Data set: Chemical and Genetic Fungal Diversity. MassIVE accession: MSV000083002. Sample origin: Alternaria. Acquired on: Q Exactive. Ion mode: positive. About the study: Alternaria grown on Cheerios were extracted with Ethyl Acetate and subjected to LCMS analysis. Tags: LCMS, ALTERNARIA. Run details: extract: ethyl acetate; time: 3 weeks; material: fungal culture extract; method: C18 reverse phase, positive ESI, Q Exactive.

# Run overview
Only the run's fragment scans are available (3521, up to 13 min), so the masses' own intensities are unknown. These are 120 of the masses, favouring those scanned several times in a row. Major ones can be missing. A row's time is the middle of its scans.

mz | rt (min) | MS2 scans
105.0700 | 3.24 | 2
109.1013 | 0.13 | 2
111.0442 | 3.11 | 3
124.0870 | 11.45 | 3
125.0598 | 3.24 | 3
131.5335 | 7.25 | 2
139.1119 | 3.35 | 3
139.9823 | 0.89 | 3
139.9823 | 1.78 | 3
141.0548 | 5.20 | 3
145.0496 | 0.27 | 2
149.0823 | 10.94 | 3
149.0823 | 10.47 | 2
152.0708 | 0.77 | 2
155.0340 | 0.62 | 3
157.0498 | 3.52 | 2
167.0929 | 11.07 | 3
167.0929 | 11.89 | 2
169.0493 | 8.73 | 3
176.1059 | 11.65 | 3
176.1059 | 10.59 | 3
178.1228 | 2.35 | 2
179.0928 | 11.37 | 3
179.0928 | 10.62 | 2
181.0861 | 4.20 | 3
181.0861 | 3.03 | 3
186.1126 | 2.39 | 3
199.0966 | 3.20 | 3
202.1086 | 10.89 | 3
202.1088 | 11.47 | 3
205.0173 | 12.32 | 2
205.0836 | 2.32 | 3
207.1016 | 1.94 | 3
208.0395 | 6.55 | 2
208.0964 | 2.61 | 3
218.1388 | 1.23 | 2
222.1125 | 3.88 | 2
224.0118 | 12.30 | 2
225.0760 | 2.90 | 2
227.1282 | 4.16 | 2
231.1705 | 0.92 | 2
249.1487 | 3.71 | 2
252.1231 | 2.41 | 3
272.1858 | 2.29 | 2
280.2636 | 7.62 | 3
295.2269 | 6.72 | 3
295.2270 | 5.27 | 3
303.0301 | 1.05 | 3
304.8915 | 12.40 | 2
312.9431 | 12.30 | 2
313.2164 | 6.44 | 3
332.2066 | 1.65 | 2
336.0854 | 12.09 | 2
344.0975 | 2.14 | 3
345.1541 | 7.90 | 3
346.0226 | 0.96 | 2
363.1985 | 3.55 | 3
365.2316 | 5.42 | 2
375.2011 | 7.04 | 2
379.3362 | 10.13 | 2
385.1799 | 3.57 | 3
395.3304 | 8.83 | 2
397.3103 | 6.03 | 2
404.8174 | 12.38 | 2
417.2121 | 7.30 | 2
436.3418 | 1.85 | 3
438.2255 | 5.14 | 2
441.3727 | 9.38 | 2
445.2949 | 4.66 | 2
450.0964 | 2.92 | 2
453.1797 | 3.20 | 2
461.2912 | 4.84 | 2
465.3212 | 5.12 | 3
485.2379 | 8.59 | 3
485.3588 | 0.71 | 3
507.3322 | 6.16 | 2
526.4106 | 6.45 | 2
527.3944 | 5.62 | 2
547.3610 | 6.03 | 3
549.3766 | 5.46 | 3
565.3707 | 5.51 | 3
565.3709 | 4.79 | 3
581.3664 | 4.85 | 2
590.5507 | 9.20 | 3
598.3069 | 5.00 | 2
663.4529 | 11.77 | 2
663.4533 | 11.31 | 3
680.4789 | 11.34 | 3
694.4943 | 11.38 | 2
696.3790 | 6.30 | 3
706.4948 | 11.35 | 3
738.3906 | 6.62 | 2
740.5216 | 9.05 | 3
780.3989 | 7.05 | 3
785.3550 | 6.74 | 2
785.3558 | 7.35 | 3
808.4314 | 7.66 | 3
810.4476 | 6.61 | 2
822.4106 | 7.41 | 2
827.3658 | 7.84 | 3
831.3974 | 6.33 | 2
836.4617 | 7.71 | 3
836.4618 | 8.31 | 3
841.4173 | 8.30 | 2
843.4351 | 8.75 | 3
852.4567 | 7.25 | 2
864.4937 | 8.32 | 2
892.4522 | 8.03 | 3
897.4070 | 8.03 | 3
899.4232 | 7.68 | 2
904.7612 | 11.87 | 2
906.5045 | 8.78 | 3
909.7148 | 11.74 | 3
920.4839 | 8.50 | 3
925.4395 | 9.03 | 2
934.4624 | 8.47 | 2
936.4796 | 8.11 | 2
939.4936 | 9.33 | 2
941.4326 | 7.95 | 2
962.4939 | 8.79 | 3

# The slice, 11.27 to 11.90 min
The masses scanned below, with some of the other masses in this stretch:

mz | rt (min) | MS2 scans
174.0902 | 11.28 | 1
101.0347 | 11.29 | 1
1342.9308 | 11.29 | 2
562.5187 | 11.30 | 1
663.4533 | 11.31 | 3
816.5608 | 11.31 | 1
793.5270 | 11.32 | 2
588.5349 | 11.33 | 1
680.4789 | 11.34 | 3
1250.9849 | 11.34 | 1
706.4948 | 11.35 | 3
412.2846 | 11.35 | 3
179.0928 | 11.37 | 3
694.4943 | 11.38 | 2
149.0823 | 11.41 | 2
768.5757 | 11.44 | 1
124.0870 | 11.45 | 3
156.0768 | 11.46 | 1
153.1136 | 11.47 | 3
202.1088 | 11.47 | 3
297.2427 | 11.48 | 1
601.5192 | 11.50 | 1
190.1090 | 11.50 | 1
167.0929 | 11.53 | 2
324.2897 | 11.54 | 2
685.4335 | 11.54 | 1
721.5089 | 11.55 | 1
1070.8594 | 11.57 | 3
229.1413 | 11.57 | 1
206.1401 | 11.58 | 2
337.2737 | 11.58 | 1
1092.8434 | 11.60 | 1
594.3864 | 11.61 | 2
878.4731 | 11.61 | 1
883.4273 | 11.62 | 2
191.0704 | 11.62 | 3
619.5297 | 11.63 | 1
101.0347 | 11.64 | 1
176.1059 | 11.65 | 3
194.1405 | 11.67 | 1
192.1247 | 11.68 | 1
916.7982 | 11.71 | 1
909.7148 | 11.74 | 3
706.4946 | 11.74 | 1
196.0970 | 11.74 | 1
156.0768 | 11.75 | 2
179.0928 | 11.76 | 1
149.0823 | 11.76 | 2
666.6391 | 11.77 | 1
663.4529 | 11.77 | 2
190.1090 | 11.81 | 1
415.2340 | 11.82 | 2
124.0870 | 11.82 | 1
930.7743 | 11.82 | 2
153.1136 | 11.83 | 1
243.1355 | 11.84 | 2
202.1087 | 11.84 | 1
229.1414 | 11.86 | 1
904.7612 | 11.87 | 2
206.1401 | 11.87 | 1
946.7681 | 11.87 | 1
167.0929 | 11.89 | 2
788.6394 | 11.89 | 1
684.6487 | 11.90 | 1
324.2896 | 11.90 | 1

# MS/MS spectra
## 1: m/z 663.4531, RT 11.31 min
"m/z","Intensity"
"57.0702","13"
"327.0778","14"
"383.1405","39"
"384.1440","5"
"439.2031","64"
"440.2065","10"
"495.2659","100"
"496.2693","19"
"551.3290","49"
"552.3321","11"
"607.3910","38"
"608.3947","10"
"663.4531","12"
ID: Putatively Tris(2,4-di-tert-butylphenyl)phosphate (C42H63O4P, [M+H]+): CC(C)(C)c1ccc(OP(=O)(Oc2ccc(C(C)(C)C)cc2C(C)(C)C)Oc2ccc(C(C)(C)C)cc2C(C)(C)C)c(C(C)(C)C)c1. Class: Organic acids and derivatives / Organic phosphoric acids and derivatives.
Assigned peaks: 327.0778 C18H16O4P+ | 383.1405 C22H24O4P+ | 439.2031 C26H32O4P+ | 495.2659 C30H40O4P+ | 551.3290 C34H48O4P+ | 607.3910 C38H56O4P+ (loss of C4H8) | 663.4531 C42H64O4P+ (precursor)

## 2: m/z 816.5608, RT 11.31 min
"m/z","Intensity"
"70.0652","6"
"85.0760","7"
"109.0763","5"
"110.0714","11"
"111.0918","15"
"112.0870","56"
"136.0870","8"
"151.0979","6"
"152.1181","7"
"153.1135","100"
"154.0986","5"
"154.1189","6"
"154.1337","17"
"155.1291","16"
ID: Fragments with one fitting formula: 155.1291 C7H15N4+, 154.1337 C8H16N3+, 153.1135 C7H13N4+, 152.1181 C8H14N3+, 151.0979 C7H11N4+, 136.0870 C7H10N3+, 112.0870 C5H10N3+, 111.0918 C6H11N2+, 110.0714 C5H8N3+, 85.0760 C4H9N2+, 70.0652 C4H8N+.

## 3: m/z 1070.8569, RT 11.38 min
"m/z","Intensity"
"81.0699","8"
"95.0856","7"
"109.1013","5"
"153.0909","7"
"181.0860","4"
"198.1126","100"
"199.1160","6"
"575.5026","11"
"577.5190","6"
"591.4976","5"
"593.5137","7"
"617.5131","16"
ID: Fragments with one fitting formula: 95.0856 C7H11+, 81.0699 C6H9+.

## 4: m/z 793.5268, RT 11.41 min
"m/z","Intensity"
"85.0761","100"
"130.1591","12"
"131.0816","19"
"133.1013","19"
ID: Fragments with one fitting formula: 133.1013 C10H13+, 131.0816 C5H11N2O2+, 130.1591 C8H20N+, 85.0761 C4H9N2+.

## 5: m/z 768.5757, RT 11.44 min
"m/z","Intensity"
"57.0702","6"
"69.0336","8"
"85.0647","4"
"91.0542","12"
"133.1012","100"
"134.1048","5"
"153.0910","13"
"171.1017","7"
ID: C47H78NO7+; most likely C47H74O7 as [M+NH4]+. No structure assigned. Estimated probability 0.80.
Chance of each structure for C47H74O7 [M+NH4]+: 8% CCCCCCCCCCCCCCCCCC(=O)OCC(O)C1OC(c2ccc(CCC)cc2)OC2C(CCC)OC(c3ccc(CCC)cc3)OC12 (in silico) | 5% CCCCCCCCCCCCCCCCCC(=O)OC(CO)C1OC(c2ccc(CCC)cc2)OC2C(CCC)OC(c3ccc(CCC)cc3)OC12 (in silico) | 87% something else
Assigned peaks: 57.0702 C4H9+ | 69.0336 C4H5O+ | 85.0647 C5H9O+ | 91.0542 C7H7+ | 133.1012 C10H13+ | 153.0910 C9H13O2+ | 171.1017 C9H15O3+

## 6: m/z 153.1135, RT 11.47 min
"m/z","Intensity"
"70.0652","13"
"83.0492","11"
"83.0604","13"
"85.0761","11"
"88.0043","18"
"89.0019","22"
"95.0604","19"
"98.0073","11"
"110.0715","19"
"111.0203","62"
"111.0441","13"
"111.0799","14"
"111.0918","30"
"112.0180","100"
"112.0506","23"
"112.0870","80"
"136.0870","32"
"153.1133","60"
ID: Ion formula C7H13N4+; adduct and structure open.

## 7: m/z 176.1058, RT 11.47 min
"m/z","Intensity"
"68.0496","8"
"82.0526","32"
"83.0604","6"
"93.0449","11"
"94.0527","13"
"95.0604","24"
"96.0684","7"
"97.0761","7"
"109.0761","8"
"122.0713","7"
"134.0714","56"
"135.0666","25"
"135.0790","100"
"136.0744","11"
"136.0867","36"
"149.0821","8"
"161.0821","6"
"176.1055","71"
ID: Fragments with one fitting formula: 161.0821 C8H9N4+, 149.0821 C7H9N4+, 136.0867 C7H10N3+, 135.0666 C6H7N4+, 134.0714 C7H8N3+, 122.0713 C6H8N3+, 109.0761 C6H9N2+, 68.0496 C4H6N+.

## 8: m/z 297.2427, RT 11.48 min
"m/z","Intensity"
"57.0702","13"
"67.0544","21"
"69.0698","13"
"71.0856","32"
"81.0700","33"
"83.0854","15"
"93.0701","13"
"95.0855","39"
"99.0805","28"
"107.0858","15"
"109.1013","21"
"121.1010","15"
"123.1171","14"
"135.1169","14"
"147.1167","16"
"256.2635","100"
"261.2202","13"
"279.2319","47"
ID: Ion formula C18H33O3+; adduct and structure open. Estimated probability 1.00.
Assigned peaks: 57.0702 C4H9+ | 67.0544 C5H7+ | 69.0698 C5H9+ | 71.0856 C5H11+ | 81.0700 C6H9+ | 83.0854 C6H11+ | 93.0701 C7H9+ | 95.0855 C7H11+ | 99.0805 C6H11O+ | 107.0858 C8H11+ | 109.1013 C8H13+ | 121.1010 C9H13+ | 123.1171 C9H15+ | 135.1169 C10H15+ | 147.1167 C11H15+ | 279.2319 C18H31O2+ (loss of H2O)

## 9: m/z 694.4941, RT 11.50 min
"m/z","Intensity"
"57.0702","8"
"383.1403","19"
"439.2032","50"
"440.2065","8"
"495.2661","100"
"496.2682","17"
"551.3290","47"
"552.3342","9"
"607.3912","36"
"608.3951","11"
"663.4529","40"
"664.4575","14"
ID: Mass differences fit CH5N to 663.4529. Fragments with one fitting formula: 57.0702 C4H9+.

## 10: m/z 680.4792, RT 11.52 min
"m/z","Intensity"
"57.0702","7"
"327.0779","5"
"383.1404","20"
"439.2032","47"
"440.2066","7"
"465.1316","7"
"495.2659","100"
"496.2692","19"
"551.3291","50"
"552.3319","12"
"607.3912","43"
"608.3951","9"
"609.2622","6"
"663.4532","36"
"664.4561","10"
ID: This mass peaks at the same time as that of scan 1, and together they fit one molecule, C42H63O4P, as [M+H]+ there and [M+NH4]+ here. [M+NH4]+ of C42H63O4P, probably Tris(2,4-di-tert-butylphenyl)phosphate, CC(C)(C)c1ccc(OP(=O)(Oc2ccc(C(C)(C)C)cc2C(C)(C)C)Oc2ccc(C(C)(C)C)cc2C(C)(C)C)c(C(C)(C)C)c1. Estimated probability 0.86. Likely class: Organic phosphoric acids and derivatives.
Chance of each structure for C42H63O4P [M+NH4]+: 86% Tris(2,4-di-tert-butylphenyl)phosphate, CC(C)(C)c1ccc(OP(=O)(Oc2ccc(C(C)(C)C)cc2C(C)(C)C)Oc2ccc(C(C)(C)C)cc2C(C)(C)C)c(C(C)(C)C)c1 | 14% something else
Assigned peaks: 57.0702 C4H9+ (piece *C(C)(C)C) | 327.0779 C18H16O4P+ | 383.1404 C22H24O4P+ | 439.2032 C26H32O4P+ | 495.2659 C30H40O4P+ | 551.3291 C34H48O4P+ | 607.3912 C38H56O4P+ (loss of C4H11N) | 663.4532 C42H64O4P+ (loss of NH3)

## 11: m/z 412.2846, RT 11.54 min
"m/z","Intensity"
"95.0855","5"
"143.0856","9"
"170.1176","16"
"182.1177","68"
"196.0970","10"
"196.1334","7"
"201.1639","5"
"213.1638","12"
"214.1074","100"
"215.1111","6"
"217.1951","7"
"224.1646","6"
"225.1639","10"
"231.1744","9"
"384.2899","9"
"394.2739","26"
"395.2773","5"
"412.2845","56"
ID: Ion formula C26H38NO3+; adduct and structure open. Estimated probability 0.99. Likely class: Prenol lipids.
Assigned peaks: 95.0855 C7H11+ | 143.0856 C11H11+ | 170.1176 C9H16NO2+ | 182.1177 C10H16NO2+ | 196.0970 C10H14NO3+ | 196.1334 C11H18NO2+ | 201.1639 C15H21+ | 213.1638 C16H21+ | 217.1951 C16H25+ | 224.1646 C13H22NO2+ | 225.1639 C17H21+ | 231.1744 C16H23O+ | 384.2899 C25H38NO2+ (loss of CO) | 394.2739 C26H36NO2+ (loss of H2O) | 412.2845 C26H38NO3+ (precursor)

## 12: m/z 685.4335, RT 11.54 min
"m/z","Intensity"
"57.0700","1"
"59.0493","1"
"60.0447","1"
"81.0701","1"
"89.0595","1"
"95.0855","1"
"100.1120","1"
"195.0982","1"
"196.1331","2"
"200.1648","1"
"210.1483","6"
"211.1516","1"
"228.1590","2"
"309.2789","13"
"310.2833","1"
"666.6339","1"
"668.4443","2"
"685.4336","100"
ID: Ion formula probably C42H63NaO4P+. Another ion of the same compound would help confirm this.

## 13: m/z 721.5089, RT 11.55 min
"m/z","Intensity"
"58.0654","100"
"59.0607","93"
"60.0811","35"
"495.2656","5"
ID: Ranked ion formulas (unconfirmed): C51H65N2O+ 0.12. Fragments with one fitting formula: 60.0811 C3H10N+, 59.0607 C2H7N2+, 58.0654 C3H8N+.

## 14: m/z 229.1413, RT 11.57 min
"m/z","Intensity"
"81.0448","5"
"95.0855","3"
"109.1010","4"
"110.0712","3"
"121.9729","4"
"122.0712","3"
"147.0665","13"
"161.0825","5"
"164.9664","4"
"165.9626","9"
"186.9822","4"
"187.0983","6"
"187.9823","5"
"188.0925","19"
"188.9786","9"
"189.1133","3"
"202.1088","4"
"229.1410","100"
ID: Ion formula C10H22NaO4+; adduct and structure open. Another ion of the same compound would help confirm this.

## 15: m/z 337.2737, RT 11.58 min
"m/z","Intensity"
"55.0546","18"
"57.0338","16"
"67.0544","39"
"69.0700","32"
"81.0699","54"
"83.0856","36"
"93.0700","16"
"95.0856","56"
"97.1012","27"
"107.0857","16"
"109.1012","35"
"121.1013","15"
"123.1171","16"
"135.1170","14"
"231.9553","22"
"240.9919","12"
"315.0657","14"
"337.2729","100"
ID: Tentatively the lipid MG 18:2 (C21H38O4, [M+H-H2O]+). Estimated probability 0.69.
Assigned peaks: 55.0546 C4H7+ | 57.0338 C3H5O+ | 67.0544 C5H7+ | 69.0700 C5H9+ | 81.0699 C6H9+ | 83.0856 C6H11+ | 93.0700 C7H9+ | 95.0856 C7H11+ | 97.1012 C7H13+ | 107.0857 C8H11+ | 109.1012 C8H13+ | 121.1013 C9H13+ | 123.1171 C9H15+ | 135.1170 C10H15+ | 337.2729 C21H37O3+ (precursor)

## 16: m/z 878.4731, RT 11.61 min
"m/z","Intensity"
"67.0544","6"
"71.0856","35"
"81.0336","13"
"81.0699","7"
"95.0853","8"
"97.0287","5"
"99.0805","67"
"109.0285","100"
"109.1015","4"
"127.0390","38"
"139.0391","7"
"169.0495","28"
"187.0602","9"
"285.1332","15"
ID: C42H72NO18+; most likely C42H68O18 as [M+NH4]+. No structure assigned. Estimated probability 0.82.
Assigned peaks: 67.0544 C5H7+ | 71.0856 C5H11+ | 81.0336 C5H5O+ | 81.0699 C6H9+ | 95.0853 C7H11+ | 97.0287 C5H5O2+ | 99.0805 C6H11O+ | 109.0285 C6H5O2+ | 109.1015 C8H13+ | 127.0390 C6H7O3+ | 139.0391 C7H7O3+ | 169.0495 C8H9O4+ | 187.0602 C8H11O5+ | 285.1332 C14H21O6+

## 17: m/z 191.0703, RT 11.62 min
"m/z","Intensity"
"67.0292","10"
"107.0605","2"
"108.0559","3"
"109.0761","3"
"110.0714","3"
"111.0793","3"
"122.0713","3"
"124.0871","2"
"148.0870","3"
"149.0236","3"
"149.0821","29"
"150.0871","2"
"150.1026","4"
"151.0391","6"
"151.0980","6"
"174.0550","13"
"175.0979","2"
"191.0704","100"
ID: Ion formula probably C11H11O3+. Another ion of the same compound would help confirm this.

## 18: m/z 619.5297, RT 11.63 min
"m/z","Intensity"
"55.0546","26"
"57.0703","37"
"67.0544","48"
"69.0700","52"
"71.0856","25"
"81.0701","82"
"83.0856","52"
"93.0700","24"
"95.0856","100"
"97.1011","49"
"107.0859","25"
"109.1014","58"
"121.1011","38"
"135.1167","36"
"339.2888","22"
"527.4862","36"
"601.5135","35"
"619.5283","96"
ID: C39H71O5+; most likely C39H70O5 as [M+H]+. No structure assigned. Estimated probability 0.82.
Assigned peaks: 55.0546 C4H7+ | 57.0703 C4H9+ | 67.0544 C5H7+ | 69.0700 C5H9+ | 71.0856 C5H11+ | 81.0701 C6H9+ | 83.0856 C6H11+ | 93.0700 C7H9+ | 95.0856 C7H11+ | 97.1011 C7H13+ | 107.0859 C8H11+ | 109.1014 C8H13+ | 121.1011 C9H13+ | 135.1167 C10H15+ | 339.2888 C21H39O3+ | 619.5283 C39H71O5+ (precursor)

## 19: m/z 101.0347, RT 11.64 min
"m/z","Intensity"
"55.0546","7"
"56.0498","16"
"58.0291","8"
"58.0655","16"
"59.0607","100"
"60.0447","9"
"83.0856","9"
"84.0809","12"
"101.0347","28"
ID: C3H5N2O2+; most likely C3H4N2O2 as [M+H]+. No structure assigned. Much of the strong signal is not assigned to this ion.

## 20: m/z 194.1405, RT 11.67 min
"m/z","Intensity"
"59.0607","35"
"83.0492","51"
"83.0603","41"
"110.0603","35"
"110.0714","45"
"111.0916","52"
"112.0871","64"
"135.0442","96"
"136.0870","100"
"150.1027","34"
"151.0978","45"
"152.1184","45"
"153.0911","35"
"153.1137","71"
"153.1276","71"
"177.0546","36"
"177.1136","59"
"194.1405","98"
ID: Ion formula probably C9H16N5+. This scan alone may not settle the call. Estimated probability 0.86.
Assigned peaks: 59.0607 C2H7N2+ | 83.0603 C4H7N2+ | 110.0714 C5H8N3+ (loss of C4H8N2) | 111.0916 C6H11N2+ (loss of C3H5N3) | 112.0871 C5H10N3+ (loss of C4H6N2) | 136.0870 C7H10N3+ (loss of C2H6N2) | 150.1027 C8H12N3+ (loss of CH4N2) | 151.0978 C7H11N4+ (loss of C2H5N) | 152.1184 C8H14N3+ (loss of CH2N2) | 153.1137 C7H13N4+ (loss of C2H3N) | 194.1405 C9H16N5+ (precursor)

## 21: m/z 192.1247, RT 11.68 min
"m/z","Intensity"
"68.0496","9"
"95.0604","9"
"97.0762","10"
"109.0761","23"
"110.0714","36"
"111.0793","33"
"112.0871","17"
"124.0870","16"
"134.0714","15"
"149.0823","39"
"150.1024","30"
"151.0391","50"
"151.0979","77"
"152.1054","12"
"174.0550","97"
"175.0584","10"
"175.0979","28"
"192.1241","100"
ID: Ion formula probably C9H14N5+. Estimated probability 0.58.
Assigned peaks: 68.0496 C4H6N+ | 95.0604 C5H7N2+ (loss of C4H7N3) | 97.0762 C5H9N2+ (loss of C4H5N3) | 109.0761 C6H9N2+ (loss of C3H5N3) | 110.0714 C5H8N3+ (loss of C4H6N2) | 112.0871 C5H10N3+ (loss of C4H4N2) | 124.0870 C6H10N3+ (loss of C3H4N2) | 134.0714 C7H8N3+ (loss of C2H6N2) | 149.0823 C7H9N4+ (loss of C2H5N) | 150.1024 C8H12N3+ (loss of CH2N2) | 151.0979 C7H11N4+ (loss of C2H3N) | 152.1054 C7H12N4+• | 175.0979 C9H11N4+ (loss of NH3) | 192.1241 C9H14N5+ (precursor)

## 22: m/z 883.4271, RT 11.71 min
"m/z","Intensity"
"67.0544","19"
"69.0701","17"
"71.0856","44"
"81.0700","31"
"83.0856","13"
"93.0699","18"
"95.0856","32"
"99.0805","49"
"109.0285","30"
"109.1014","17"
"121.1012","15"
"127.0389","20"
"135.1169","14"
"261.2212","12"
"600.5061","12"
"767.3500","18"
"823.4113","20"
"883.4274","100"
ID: Ion formula probably C42H68NaO18+. Another ion of the same compound would help confirm this. Estimated probability 0.62.
Assigned peaks: 67.0544 C5H7+ | 69.0701 C5H9+ | 71.0856 C5H11+ | 81.0700 C6H9+ | 83.0856 C6H11+ | 93.0699 C7H9+ | 95.0856 C7H11+ | 99.0805 C6H11O+ | 109.0285 C6H5O2+ | 109.1014 C8H13+ | 121.1012 C9H13+ | 127.0389 C6H7O3+ | 135.1169 C10H15+ | 261.2212 C18H29O+ | 883.4274 C42H68NaO18+ (precursor)

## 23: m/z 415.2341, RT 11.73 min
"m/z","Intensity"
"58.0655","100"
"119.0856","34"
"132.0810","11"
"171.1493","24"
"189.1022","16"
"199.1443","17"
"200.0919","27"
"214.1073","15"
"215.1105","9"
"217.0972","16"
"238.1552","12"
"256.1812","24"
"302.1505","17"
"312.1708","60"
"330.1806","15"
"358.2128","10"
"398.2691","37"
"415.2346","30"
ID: [M+H]+ of C22H30N4O4; probably Tentoxin, CC(C)CC1NC(=O)C(C)N(C)C(=O)CNC(=O)C(=Cc2ccccc2)N(C)C1=O or a near isomer. Estimated probability 0.71. Likely class: Carboxylic acids and derivatives.
Assigned peaks: 58.0655 C3H8N+ | 119.0856 C9H11+ | 132.0810 C9H10N+ | 171.1493 C9H19N2O+ | 189.1022 C11H13N2O+ | 199.1443 C10H19N2O2+ | 200.0919 C9H14NO4+ | 214.1073 C10H16NO4+ | 217.0972 C12H13N2O2+ | 238.1552 C12H20N3O2+ | 256.1812 C16H22N3+ | 302.1505 C16H20N3O3+ | 312.1708 C18H22N3O2+ | 330.1806 C18H24N3O3+ (loss of C4H7NO) | 358.2128 C20H28N3O3+ (loss of C2H3NO) | 415.2346 C22H31N4O4+ (precursor)

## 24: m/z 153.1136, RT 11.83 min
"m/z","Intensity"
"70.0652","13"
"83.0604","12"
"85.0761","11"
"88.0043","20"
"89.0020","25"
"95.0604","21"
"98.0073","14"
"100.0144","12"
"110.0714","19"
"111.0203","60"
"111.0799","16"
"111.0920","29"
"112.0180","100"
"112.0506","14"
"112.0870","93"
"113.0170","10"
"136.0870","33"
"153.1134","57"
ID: Ion formula C7H13N4+; adduct and structure open.

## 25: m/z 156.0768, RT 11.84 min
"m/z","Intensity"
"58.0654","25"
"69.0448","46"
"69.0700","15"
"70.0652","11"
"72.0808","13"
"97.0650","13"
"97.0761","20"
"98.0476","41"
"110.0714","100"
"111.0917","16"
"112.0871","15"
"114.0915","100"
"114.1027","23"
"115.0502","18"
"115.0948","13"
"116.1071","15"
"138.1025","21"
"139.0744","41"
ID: Ion formula C6H10N3O2+; adduct and structure open. Estimated probability 0.97.
Assigned peaks: 58.0654 C3H8N+ (loss of C3H2N2O2) | 69.0448 C3H5N2+ (loss of C3H5NO2) | 69.0700 C5H9+ (loss of CHN3O2) | 70.0652 C4H8N+ (loss of C2H2N2O2) | 72.0808 C4H10N+ (loss of C2N2O2) | 97.0761 C5H9N2+ (loss of CHNO2) | 110.0714 C5H8N3+ (loss of CH2O2) | 112.0871 C5H10N3+ (loss of CO2) | 115.0502 C4H7N2O2+ (loss of C2H3N) | 139.0744 C6H9N3O+•

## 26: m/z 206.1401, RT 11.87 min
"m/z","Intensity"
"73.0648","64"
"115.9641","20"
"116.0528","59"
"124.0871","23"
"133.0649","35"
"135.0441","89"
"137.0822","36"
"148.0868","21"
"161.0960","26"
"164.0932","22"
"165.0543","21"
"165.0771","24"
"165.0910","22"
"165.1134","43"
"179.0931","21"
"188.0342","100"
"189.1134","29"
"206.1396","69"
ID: Ion formula probably C10H16N5+. Another ion of the same compound would help confirm this.

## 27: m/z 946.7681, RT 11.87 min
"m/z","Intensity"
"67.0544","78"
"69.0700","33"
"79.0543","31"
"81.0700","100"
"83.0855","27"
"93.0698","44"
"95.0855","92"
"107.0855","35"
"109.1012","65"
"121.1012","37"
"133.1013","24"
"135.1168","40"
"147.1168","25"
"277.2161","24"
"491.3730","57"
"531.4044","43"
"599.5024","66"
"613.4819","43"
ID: Ion formula probably C57H104NO9+.
Assigned peaks: 67.0544 C5H7+ | 69.0700 C5H9+ | 79.0543 C6H7+ | 81.0700 C6H9+ | 83.0855 C6H11+ | 93.0698 C7H9+ | 95.0855 C7H11+ | 107.0855 C8H11+ | 109.1012 C8H13+ | 121.1012 C9H13+ | 133.1013 C10H13+ | 135.1168 C10H15+ | 147.1168 C11H15+ | 277.2161 C18H29O2+ | 491.3730 C30H51O5+ | 531.4044 C33H55O5+ | 599.5024 C39H67O4+ | 613.4819 C39H65O5+

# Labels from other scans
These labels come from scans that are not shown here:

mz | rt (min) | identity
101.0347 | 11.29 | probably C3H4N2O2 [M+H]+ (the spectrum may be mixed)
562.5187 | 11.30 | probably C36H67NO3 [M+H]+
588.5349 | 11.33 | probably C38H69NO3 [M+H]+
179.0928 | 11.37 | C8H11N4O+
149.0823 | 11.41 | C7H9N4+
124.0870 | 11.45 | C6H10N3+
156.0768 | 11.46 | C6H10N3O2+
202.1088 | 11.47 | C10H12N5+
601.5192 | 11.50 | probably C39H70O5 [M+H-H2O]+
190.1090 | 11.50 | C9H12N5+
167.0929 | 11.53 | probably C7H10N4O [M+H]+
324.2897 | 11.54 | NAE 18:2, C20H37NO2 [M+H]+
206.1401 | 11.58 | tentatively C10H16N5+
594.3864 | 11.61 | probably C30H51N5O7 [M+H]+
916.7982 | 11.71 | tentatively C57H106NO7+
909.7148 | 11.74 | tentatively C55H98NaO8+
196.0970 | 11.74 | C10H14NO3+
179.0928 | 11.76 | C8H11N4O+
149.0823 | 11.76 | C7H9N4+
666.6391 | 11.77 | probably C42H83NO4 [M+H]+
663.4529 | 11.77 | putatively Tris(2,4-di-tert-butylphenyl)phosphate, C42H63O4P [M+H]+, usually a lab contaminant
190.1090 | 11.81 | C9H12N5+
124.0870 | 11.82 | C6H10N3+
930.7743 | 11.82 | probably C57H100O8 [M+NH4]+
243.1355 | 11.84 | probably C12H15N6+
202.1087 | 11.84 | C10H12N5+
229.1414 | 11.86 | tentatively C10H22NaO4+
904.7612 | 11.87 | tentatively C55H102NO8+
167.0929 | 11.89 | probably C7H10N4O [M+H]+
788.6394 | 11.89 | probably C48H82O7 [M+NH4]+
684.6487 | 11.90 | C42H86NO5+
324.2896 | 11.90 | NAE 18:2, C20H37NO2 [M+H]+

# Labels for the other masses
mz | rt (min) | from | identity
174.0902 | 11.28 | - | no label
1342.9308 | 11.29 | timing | probably [2M+NH4]+ of the molecule that gives 663.4533 (putatively Tris(2,4-di-tert-butylphenyl)phosphate), usually a lab contaminant
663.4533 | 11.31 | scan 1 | putatively Tris(2,4-di-tert-butylphenyl)phosphate, C42H63O4P [M+H]+, usually a lab contaminant
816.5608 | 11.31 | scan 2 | no label
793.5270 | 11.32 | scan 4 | no label
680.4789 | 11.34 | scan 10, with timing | probably [M+NH4]+ of the molecule that gives 663.4533 (putatively Tris(2,4-di-tert-butylphenyl)phosphate), usually a lab contaminant
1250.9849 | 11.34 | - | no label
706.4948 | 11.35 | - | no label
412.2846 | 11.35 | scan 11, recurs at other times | C26H38NO3+ (perhaps background, or a peak's tail)
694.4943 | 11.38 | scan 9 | no label
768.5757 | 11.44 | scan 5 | probably C47H74O7 [M+NH4]+
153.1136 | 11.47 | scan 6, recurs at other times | probably C7H13N4+ (perhaps background, or a peak's tail)
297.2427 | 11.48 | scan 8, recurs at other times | C18H33O3+ (perhaps background, or a peak's tail)
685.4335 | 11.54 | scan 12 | tentatively C42H63NaO4P+
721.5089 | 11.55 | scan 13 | no label
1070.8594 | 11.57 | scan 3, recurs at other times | no label (perhaps background, or a peak's tail)
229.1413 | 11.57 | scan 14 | probably C10H22NaO4+
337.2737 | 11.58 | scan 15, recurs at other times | tentatively MG 18:2, C21H38O4 [M+H-H2O]+ (perhaps background, or a peak's tail)
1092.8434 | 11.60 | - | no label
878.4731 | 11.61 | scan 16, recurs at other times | probably C42H68O18 [M+NH4]+ (perhaps background, or a peak's tail)
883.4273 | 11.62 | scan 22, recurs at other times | tentatively C42H68NaO18+ (perhaps background, or a peak's tail)
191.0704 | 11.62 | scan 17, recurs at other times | tentatively C11H11O3+ (perhaps background, or a peak's tail)
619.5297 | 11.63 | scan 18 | probably C39H70O5 [M+H]+
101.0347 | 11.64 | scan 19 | probably C3H4N2O2 [M+H]+ (the spectrum may be mixed)
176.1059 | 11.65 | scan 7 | no label
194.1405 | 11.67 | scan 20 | tentatively C9H16N5+
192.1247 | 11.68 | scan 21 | tentatively C9H14N5+
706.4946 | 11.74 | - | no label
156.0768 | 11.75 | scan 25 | C6H10N3O2+
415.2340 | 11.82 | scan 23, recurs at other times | likely Tentoxin or an isomer, C22H30N4O4 [M+H]+ (perhaps background, or a peak's tail)
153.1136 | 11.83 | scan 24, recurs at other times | probably C7H13N4+ (perhaps background, or a peak's tail)
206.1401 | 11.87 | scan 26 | tentatively C10H16N5+
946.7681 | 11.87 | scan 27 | tentatively C57H104NO9+

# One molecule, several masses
- At 11.31 min, 3 masses probably come from one molecule, putatively Tris(2,4-di-tert-butylphenyl)phosphate (C42H63O4P), usually a lab contaminant: 663.4533 [M+H]+, 680.4789 [M+NH4]+ and 1342.9308 [2M+NH4]+.